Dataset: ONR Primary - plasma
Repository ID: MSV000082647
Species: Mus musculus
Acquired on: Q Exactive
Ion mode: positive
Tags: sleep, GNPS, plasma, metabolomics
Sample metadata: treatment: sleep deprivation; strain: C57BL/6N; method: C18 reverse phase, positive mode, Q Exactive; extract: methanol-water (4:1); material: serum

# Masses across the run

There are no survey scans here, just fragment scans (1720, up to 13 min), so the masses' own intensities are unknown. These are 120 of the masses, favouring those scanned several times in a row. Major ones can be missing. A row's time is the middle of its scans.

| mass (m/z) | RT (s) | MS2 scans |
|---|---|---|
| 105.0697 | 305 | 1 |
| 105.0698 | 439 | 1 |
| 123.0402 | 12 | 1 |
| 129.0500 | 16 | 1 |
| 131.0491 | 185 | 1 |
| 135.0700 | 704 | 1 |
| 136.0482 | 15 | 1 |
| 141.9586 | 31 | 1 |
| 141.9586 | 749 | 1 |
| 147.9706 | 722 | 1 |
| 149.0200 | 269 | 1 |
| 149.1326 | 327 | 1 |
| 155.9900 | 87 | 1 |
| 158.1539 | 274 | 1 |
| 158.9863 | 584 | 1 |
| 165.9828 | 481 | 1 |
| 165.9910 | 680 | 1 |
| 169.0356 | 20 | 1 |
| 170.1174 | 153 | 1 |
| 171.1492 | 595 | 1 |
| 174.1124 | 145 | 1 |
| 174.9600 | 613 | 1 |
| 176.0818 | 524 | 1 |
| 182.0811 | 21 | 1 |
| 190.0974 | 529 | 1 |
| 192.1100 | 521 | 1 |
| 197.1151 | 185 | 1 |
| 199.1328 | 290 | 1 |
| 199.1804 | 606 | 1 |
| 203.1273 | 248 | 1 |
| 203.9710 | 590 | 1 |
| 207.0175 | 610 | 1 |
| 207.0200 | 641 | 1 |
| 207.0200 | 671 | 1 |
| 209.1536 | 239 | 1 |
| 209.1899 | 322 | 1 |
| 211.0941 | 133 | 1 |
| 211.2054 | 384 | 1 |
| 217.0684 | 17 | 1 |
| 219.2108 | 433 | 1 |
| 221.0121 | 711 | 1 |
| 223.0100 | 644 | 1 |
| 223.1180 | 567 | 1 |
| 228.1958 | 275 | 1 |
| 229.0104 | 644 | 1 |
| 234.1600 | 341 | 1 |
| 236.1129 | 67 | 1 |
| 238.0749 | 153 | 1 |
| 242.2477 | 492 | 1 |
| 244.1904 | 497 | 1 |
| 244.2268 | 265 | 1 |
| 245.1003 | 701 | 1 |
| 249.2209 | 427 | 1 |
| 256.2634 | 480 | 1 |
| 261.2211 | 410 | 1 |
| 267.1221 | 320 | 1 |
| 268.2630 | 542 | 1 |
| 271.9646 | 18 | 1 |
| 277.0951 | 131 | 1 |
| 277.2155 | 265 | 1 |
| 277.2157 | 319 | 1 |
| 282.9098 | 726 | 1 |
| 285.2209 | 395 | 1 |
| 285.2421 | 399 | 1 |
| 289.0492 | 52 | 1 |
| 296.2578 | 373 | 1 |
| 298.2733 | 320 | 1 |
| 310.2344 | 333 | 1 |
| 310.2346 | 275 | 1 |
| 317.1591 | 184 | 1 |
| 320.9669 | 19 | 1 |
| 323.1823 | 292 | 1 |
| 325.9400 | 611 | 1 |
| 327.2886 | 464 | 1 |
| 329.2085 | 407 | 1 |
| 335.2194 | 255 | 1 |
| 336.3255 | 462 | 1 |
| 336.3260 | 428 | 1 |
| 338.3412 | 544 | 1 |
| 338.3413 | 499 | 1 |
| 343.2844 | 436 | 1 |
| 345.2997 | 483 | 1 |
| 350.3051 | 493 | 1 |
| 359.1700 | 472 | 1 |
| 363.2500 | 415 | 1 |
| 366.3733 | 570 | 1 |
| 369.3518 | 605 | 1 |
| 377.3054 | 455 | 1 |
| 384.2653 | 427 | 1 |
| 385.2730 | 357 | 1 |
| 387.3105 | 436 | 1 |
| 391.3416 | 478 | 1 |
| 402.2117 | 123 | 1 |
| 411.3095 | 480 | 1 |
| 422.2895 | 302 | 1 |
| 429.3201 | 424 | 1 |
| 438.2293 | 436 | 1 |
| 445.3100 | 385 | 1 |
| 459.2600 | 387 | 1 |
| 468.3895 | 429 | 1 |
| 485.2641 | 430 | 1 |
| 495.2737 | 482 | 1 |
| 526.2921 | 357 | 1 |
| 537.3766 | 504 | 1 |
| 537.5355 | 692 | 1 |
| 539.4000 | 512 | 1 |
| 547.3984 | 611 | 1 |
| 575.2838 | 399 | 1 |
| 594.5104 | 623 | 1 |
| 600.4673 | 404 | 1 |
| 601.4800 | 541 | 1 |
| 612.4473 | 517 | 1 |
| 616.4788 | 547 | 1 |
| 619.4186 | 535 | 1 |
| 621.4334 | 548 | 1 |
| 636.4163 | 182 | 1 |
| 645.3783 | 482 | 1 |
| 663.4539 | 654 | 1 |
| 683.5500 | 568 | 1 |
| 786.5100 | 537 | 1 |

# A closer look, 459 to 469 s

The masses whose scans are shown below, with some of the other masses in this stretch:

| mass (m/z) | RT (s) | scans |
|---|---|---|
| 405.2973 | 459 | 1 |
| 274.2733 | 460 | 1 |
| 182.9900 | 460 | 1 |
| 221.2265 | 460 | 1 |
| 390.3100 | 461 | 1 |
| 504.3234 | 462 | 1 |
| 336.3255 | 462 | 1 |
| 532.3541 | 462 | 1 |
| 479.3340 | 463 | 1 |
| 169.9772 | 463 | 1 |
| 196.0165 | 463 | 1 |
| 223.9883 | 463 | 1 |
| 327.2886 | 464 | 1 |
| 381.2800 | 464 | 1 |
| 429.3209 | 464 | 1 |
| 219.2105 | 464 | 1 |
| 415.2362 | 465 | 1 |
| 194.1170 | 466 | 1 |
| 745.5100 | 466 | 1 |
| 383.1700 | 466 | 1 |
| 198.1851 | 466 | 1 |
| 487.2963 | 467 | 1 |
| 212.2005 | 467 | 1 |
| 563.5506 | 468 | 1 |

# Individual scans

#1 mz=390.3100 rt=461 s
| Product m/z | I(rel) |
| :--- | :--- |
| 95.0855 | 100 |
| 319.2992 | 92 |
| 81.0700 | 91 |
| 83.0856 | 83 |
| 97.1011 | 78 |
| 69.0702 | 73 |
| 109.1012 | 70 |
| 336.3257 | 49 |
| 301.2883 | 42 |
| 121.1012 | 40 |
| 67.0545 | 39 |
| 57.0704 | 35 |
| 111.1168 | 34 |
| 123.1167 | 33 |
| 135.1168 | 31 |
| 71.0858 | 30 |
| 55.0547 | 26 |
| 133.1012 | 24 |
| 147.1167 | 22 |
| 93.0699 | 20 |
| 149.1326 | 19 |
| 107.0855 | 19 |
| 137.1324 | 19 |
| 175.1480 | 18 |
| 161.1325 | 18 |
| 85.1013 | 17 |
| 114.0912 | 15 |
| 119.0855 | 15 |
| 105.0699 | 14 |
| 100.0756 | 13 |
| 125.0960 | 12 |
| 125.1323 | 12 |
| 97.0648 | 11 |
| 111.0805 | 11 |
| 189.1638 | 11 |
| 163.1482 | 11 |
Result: Fragments with one fitting formula: 163.1482 C12H19+, 161.1325 C12H17+, 149.1326 C11H17+, 147.1167 C11H15+, 137.1324 C10H17+, 135.1168 C10H15+, 133.1012 C10H13+, 125.1323 C9H17+, 125.0960 C8H13O+, 123.1167 C9H15+, 121.1012 C9H13+, 119.0855 C9H11+, 114.0912 C6H12NO+, 111.1168 C8H15+, 111.0805 C7H11O+, 109.1012 C8H13+, 107.0855 C8H11+, 105.0699 C8H9+, 100.0756 C5H10NO+, 97.1011 C7H13+, 97.0648 C6H9O+, 95.0855 C7H11+, 93.0699 C7H9+, 85.1013 C6H13+, 83.0856 C6H11+, 81.0700 C6H9+, 71.0858 C5H11+, 69.0702 C5H9+, 67.0545 C5H7+, 57.0704 C4H9+, 55.0547 C4H7+.

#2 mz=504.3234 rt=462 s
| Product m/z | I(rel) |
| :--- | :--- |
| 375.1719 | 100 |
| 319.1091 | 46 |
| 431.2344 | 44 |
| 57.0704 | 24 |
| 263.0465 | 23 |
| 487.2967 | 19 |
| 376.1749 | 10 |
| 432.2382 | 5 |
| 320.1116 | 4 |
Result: Tentatively CC(C)(C)c1cc2c(c(C(C)(C)C)c1)OP(=O)(O)Oc1c(cc(C(C)(C)C)cc1C(C)(C)C)C2 (C29H43O4P, [M+NH4]+). Estimated probability 0.62.
Ranked candidates for C29H43O4P [M+NH4]+: CC(C)(C)c1cc2c(c(C(C)(C)C)c1)OP(=O)(O)Oc1c(cc(C(C)(C)C)cc1C(C)(C)C)C2: 0.62 | other: 0.38
Annotated peaks: 487.2967 C29H44O4P+ (NH3 lost) | 431.2344 C25H36O4P+ (C4H11N lost) | 375.1719 C21H28O4P+ (C8H19N lost) | 319.1091 C17H20O4P+ (C12H27N lost) | 263.0465 C13H12O4P+ | 57.0704 C4H9+

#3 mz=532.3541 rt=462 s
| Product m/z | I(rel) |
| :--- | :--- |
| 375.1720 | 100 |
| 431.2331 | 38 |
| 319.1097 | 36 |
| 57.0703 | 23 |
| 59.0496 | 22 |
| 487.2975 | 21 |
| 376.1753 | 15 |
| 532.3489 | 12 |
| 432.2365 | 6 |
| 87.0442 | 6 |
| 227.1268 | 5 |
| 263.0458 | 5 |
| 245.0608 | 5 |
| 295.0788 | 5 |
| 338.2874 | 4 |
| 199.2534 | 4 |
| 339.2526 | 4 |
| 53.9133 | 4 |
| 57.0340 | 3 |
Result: Losses from the precursor: C2H7N to 487.2975. Candidate ion formulas, none certain: C31H51NO4P+, score 0.77. Top candidate: [M+H]+ of C31H50NO4P. Assuming C31H51NO4P+: peaks explained: 487.2975 C29H44O4P+, 431.2331 C25H36O4P+, 375.1720 C21H28O4P+, 319.1097 C17H20O4P+, 263.0458 C13H12O4P+, 59.0496 C3H7O+, 57.0703 C4H9+.

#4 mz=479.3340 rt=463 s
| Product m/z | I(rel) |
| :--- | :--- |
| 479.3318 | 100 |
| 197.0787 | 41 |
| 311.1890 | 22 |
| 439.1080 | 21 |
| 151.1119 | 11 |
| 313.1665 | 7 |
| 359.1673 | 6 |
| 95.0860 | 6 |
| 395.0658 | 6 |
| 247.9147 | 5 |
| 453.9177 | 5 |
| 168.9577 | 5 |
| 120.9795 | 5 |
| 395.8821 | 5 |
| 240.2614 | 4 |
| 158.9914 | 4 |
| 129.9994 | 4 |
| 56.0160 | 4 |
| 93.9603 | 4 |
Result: Best ion formula, uncertain: C26H48NaO6+.

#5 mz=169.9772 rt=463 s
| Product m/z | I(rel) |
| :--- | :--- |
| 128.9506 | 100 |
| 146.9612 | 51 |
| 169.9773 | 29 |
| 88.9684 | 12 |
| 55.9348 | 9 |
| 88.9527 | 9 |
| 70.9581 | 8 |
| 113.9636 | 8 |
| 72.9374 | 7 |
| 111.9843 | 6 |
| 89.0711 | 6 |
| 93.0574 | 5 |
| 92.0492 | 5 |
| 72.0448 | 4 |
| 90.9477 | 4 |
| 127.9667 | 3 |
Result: Reads as inorganic or metal-containing ion. Estimated probability 0.80.

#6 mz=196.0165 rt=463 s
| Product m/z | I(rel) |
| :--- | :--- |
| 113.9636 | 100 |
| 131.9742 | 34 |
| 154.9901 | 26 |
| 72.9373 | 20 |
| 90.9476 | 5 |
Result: Reads as inorganic or metal-containing ion. Estimated probability 0.80.

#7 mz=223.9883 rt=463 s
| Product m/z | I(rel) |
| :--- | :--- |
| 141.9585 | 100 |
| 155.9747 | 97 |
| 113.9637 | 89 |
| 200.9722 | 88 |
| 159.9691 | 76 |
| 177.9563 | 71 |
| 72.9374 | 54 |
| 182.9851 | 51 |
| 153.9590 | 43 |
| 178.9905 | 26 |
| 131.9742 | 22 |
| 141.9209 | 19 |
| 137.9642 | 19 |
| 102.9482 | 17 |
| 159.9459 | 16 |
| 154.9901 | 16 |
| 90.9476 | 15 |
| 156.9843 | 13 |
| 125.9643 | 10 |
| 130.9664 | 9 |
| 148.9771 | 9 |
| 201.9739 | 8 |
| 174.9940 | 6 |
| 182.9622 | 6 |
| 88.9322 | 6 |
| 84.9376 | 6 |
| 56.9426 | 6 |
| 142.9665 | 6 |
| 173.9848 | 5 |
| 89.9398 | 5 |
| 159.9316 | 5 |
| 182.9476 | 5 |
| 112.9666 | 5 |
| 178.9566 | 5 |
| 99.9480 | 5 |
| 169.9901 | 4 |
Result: Reads as inorganic or metal-containing ion. Estimated probability 0.80.

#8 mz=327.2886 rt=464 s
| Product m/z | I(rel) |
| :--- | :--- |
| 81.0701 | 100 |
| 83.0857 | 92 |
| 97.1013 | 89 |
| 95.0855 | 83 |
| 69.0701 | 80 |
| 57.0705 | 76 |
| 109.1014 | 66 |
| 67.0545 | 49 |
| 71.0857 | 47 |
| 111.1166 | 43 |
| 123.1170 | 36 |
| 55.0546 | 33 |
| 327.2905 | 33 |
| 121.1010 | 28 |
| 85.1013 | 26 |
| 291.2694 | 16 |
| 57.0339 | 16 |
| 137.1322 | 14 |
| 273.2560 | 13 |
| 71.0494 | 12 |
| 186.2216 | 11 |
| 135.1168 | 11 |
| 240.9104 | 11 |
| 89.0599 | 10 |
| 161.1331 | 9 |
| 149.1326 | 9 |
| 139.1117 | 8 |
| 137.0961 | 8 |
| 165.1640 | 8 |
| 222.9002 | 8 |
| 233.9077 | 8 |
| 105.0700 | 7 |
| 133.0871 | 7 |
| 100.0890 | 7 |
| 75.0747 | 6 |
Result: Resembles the [M+H-H2O]+ spectrum of 9,10-Dihydroxystearic acid (CCCCCCCCC(O)C(O)CCCCCCCC(=O)O, m/z 299.2581); the precursor differs by +C2H4. Ion formula C20H39O3+. Most simply C2H4 more (chain two carbons longer, or two methyls), position undetermined. The scaffold is a hypothesis.
Annotated peaks: 327.2905 C20H39O3+ (precursor) | 291.2694 C20H35O+ (2 H2O lost) | 161.1331 C12H17+ | 137.1322 C10H17+ (C10H22O3 lost) | 123.1170 C9H15+ | 111.1166 C8H15+ | 109.1014 C8H13+ | 97.1013 C7H13+ | 95.0855 C7H11+ | 85.1013 C6H13+ | 83.0857 C6H11+ | 81.0701 C6H9+ | 71.0857 C5H11+ | 69.0701 C5H9+ | 67.0545 C5H7+ | 57.0705 C4H9+ | 55.0546 C4H7+

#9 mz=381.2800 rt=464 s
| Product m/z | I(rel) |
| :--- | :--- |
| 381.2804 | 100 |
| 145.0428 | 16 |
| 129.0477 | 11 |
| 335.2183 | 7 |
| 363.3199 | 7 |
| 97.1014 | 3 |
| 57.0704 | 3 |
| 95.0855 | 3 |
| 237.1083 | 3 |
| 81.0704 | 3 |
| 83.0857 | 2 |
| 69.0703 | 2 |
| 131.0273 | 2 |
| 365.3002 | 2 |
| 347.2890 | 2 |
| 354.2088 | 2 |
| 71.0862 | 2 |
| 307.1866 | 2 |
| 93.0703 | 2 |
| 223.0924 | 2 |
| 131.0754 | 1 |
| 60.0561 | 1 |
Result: Fragments with one fitting formula: 97.1014 C7H13+, 95.0855 C7H11+, 93.0703 C7H9+, 83.0857 C6H11+, 81.0704 C6H9+, 71.0862 C5H11+, 69.0703 C5H9+, 57.0704 C4H9+.

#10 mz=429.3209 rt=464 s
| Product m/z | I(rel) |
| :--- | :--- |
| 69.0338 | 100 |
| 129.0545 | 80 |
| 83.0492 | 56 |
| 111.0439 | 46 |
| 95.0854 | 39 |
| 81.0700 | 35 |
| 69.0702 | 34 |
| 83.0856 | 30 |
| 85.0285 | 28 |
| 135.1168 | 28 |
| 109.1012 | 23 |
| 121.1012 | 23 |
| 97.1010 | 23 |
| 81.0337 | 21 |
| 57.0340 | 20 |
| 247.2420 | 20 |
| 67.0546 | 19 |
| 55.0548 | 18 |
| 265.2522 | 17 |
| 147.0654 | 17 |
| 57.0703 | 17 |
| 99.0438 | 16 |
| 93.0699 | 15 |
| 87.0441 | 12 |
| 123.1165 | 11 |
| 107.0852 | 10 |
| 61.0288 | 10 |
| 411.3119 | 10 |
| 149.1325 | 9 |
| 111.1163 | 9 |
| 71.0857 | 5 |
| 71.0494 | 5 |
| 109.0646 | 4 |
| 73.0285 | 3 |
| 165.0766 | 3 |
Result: Tentatively Sorbitan monooleate, CCCCCCCCC=CCCCCCCCC(=O)OCC(O)C1OCC(O)C1O or a related isomer (C24H44O6, [M+H]+). Estimated probability 0.52.
Ranked candidates for C24H44O6 [M+H]+: Sorbitan monooleate, CCCCCCCCC=CCCCCCCCC(=O)OCC(O)C1OCC(O)C1O: 0.50 | CCCCCCCCC=CCCCCCCCC(=O)OC(CO)C1OCC(O)C1O: 0.05 | other: 0.45
Annotated peaks: 411.3119 C24H43O5+ (H2O lost) | 265.2522 C18H33O+ (C6H12O5 lost) | 247.2420 C18H31+ (C6H14O6 lost) | 149.1325 C11H17+ | 147.0654 C6H11O4+ | 135.1168 C10H15+ | 129.0545 C6H9O3+ | 123.1165 C9H15+ | 121.1012 C9H13+ | 111.1163 C8H15+ | 111.0439 C6H7O2+ | 109.1012 C8H13+ | 107.0852 C8H11+ | 99.0438 C5H7O2+ | 97.1010 C7H13+ | 95.0854 C7H11+ | 93.0699 C7H9+ | 87.0441 C4H7O2+ | 85.0285 C4H5O2+ | 83.0856 C6H11+ | 83.0492 C5H7O+ | 81.0700 C6H9+ | 81.0337 C5H5O+ | 71.0857 C5H11+ | 71.0494 C4H7O+ | 69.0702 C5H9+ | 69.0338 C4H5O+ | 67.0546 C5H7+ | 61.0288 C2H5O2+ | 57.0703 C4H9+ | 57.0340 C3H5O+ | 55.0548 C4H7+

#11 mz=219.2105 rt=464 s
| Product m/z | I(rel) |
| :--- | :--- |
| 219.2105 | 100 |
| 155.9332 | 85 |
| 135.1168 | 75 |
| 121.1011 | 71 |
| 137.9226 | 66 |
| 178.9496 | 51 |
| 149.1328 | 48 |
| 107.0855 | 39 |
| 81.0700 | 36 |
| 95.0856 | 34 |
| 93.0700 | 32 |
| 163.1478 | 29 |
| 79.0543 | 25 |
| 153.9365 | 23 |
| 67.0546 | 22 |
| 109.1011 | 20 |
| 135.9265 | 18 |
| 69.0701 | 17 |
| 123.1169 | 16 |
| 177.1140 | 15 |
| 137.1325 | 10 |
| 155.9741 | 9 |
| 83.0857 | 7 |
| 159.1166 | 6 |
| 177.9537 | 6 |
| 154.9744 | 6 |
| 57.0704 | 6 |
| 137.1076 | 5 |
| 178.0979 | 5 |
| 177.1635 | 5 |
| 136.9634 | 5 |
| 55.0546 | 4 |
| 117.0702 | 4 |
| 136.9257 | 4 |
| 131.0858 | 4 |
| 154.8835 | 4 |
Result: Composition C16H27+; not identified further. Estimated probability 0.99.
Annotated peaks: 219.2105 C16H27+ (precursor) | 177.1635 C13H21+ (C3H6 lost) | 163.1478 C12H19+ (C4H8 lost) | 149.1328 C11H17+ (C5H10 lost) | 137.1325 C10H17+ (C6H10 lost) | 135.1168 C10H15+ (C6H12 lost) | 123.1169 C9H15+ (C7H12 lost) | 121.1011 C9H13+ (C7H14 lost) | 109.1011 C8H13+ (C8H14 lost) | 107.0855 C8H11+ (C8H16 lost) | 95.0856 C7H11+ (C9H16 lost) | 93.0700 C7H9+ (C9H18 lost) | 83.0857 C6H11+ (C10H16 lost) | 81.0700 C6H9+ (C10H18 lost) | 79.0543 C6H7+ (C10H20 lost) | 69.0701 C5H9+ (C11H18 lost) | 67.0546 C5H7+ (C11H20 lost) | 57.0704 C4H9+ (C12H18 lost) | 55.0546 C4H7+ (C12H20 lost)

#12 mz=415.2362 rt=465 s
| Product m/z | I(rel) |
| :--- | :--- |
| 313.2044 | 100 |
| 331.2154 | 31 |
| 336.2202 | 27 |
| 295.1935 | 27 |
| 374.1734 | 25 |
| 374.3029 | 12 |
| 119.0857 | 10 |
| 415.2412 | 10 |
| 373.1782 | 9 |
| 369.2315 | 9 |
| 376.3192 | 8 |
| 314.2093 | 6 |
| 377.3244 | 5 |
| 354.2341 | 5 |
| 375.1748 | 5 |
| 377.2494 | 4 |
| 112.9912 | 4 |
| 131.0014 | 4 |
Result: Fragments with one fitting formula: 119.0857 C9H11+. Candidate ion formulas, none certain: C19H35N4O4S+, score 0.14.

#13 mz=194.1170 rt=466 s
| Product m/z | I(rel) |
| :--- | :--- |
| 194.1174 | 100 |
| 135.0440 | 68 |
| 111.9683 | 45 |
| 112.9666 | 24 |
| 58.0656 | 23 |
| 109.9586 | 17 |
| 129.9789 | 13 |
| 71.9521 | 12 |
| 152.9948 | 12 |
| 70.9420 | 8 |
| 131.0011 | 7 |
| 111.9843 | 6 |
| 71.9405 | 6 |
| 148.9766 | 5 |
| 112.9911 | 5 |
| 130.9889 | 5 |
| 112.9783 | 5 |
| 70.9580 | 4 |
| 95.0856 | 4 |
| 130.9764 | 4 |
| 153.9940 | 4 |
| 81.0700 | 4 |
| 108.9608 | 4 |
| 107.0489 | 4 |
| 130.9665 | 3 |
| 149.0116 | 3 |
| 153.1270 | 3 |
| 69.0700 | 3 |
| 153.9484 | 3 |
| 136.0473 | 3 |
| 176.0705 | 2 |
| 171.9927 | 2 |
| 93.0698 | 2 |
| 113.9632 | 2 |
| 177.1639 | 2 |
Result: Ion C11H16NO2+, likely [M]+ of C11H16NO2; structure open.

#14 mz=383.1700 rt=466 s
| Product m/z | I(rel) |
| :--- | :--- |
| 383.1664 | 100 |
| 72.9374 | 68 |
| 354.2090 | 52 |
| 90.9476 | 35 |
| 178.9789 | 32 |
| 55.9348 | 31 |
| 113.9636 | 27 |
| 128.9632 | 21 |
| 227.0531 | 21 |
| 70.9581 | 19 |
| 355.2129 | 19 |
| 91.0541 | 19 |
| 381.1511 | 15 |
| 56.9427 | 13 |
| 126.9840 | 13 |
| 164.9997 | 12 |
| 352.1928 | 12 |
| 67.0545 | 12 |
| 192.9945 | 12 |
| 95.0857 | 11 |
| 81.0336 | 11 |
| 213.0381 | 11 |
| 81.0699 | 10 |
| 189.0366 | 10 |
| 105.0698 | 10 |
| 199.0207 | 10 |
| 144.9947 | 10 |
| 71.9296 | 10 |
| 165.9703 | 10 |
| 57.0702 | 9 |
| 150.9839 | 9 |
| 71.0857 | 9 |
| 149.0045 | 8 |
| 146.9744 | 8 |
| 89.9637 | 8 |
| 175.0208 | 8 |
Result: Likely iron adduct ion: FeC13H33N3O6+. This scan alone may not settle the call. Estimated probability 0.81.

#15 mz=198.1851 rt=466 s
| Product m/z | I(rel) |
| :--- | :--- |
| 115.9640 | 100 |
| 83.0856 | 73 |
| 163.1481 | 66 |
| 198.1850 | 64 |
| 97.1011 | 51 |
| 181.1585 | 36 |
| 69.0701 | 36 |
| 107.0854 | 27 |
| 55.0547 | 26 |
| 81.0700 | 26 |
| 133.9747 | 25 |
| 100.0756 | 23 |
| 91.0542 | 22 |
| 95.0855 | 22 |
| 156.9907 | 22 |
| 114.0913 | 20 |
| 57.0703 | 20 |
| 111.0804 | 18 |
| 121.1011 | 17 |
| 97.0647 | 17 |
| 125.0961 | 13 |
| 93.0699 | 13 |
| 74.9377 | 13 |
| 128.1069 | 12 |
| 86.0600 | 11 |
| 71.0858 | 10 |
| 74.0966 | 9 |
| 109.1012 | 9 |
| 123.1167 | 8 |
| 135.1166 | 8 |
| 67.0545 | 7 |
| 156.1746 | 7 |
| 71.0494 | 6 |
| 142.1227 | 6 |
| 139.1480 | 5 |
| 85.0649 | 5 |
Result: Composition C12H24NO+; not identified further. Estimated probability 0.99.
Annotated peaks: 198.1850 C12H24NO+ (precursor) | 181.1585 C12H21O+ (NH3 lost) | 163.1481 C12H19+ (H2O + NH3 lost) | 156.1746 C10H22N+ (C2H2O lost) | 142.1227 C8H16NO+ (C4H8 lost) | 139.1480 C10H19+ (C2H5NO lost) | 135.1166 C10H15+ | 128.1069 C7H14NO+ (C5H10 lost) | 125.0961 C8H13O+ (C4H11N lost) | 123.1167 C9H15+ (C3H9NO lost) | 121.1011 C9H13+ | 114.0913 C6H12NO+ (C6H12 lost) | 111.0804 C7H11O+ (C5H13N lost) | 109.1012 C8H13+ (C4H11NO lost) | 107.0854 C8H11+ | 100.0756 C5H10NO+ (C7H14 lost) | 97.1011 C7H13+ (C5H11NO lost) | 97.0647 C6H9O+ (C6H15N lost) | 95.0855 C7H11+ (C5H13NO lost) | 93.0699 C7H9+ | 91.0542 C7H7+ | 86.0600 C4H8NO+ (C8H16 lost) | 85.0649 C5H9O+ (C7H15N lost) | 83.0856 C6H11+ (C6H13NO lost) | 81.0700 C6H9+ (C6H15NO lost) | 74.0966 C4H12N+ (C8H12O lost) | 71.0858 C5H11+ (C7H13NO lost) | 71.0494 C4H7O+ (C8H17N lost) | 69.0701 C5H9+ (C7H15NO lost) | 67.0545 C5H7+ (C7H17NO lost) | 57.0703 C4H9+ (C8H15NO lost) | 55.0547 C4H7+ (C8H17NO lost)

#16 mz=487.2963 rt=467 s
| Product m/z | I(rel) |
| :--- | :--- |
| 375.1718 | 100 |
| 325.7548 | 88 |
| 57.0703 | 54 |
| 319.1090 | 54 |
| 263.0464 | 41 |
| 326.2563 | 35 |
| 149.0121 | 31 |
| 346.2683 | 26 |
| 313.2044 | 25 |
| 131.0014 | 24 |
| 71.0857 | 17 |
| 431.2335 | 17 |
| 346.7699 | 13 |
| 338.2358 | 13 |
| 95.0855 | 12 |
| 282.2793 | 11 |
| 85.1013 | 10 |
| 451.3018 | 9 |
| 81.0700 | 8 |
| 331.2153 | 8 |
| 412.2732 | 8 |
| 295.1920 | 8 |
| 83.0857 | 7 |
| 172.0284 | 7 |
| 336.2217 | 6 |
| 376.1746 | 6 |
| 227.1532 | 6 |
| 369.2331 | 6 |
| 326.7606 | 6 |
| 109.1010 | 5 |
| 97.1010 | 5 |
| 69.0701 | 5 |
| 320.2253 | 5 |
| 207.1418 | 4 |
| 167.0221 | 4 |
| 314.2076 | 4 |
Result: Ion C29H44O4P+, likely [M+H]+ of C29H43O4P; structure open. Estimated probability 0.80.
Ranked candidates for C29H43O4P [M+H]+: CC(C)(C)c1cc2c(c(C(C)(C)C)c1)OP(=O)(O)Oc1c(cc(C(C)(C)C)cc1C(C)(C)C)C2: 0.44 | other: 0.56
Annotated peaks: 431.2335 C25H36O4P+ (C4H8 lost) | 375.1718 C21H28O4P+ (C8H16 lost) | 319.1090 C17H20O4P+ (C12H24 lost) | 263.0464 C13H12O4P+ | 109.1010 C8H13+ | 97.1010 C7H13+ | 95.0855 C7H11+ | 85.1013 C6H13+ | 83.0857 C6H11+ | 81.0700 C6H9+ | 71.0857 C5H11+ | 69.0701 C5H9+ | 57.0703 C4H9+

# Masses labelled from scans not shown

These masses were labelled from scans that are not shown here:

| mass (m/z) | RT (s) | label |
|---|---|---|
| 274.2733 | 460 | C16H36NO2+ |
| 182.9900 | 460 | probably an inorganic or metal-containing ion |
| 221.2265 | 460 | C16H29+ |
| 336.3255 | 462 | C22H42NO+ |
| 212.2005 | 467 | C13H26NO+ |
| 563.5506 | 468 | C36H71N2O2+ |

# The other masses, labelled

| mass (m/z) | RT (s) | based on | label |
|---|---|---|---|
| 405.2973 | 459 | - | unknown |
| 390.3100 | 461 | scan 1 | unknown |
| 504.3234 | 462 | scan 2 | tentatively CC(C)(C)c1cc2c(c(C(C)(C)C)c1)OP(=O)(O)Oc1c(cc(C(C)(C)C)cc1C(C)(C)C)C2, C29H43O4P [M+NH4]+, usually a lab contaminant |
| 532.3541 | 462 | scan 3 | unknown |
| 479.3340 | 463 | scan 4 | tentatively C26H48NaO6+ |
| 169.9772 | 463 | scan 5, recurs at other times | probably an inorganic or metal-containing ion (perhaps background, or a peak's tail) |
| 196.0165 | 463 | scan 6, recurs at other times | probably an inorganic or metal-containing ion (perhaps background, or a peak's tail) |
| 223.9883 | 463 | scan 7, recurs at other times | probably an inorganic or metal-containing ion (perhaps background, or a peak's tail) |
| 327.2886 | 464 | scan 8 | C20H39O3+, in a PEG-type series, so probably a contaminant |
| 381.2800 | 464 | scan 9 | unknown |
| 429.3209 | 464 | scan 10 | tentatively Sorbitan monooleate or an isomer, C24H44O6 [M+H]+, usually a lab contaminant |
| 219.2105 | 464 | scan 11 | C16H27+ |
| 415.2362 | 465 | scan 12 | unknown |
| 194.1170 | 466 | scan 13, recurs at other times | probably C11H16NO2 [M]+ (perhaps background, or a peak's tail) |
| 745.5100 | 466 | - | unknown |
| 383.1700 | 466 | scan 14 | probably an iron adduct ion |
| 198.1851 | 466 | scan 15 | C12H24NO+ |
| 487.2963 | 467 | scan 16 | probably C29H43O4P [M+H]+ |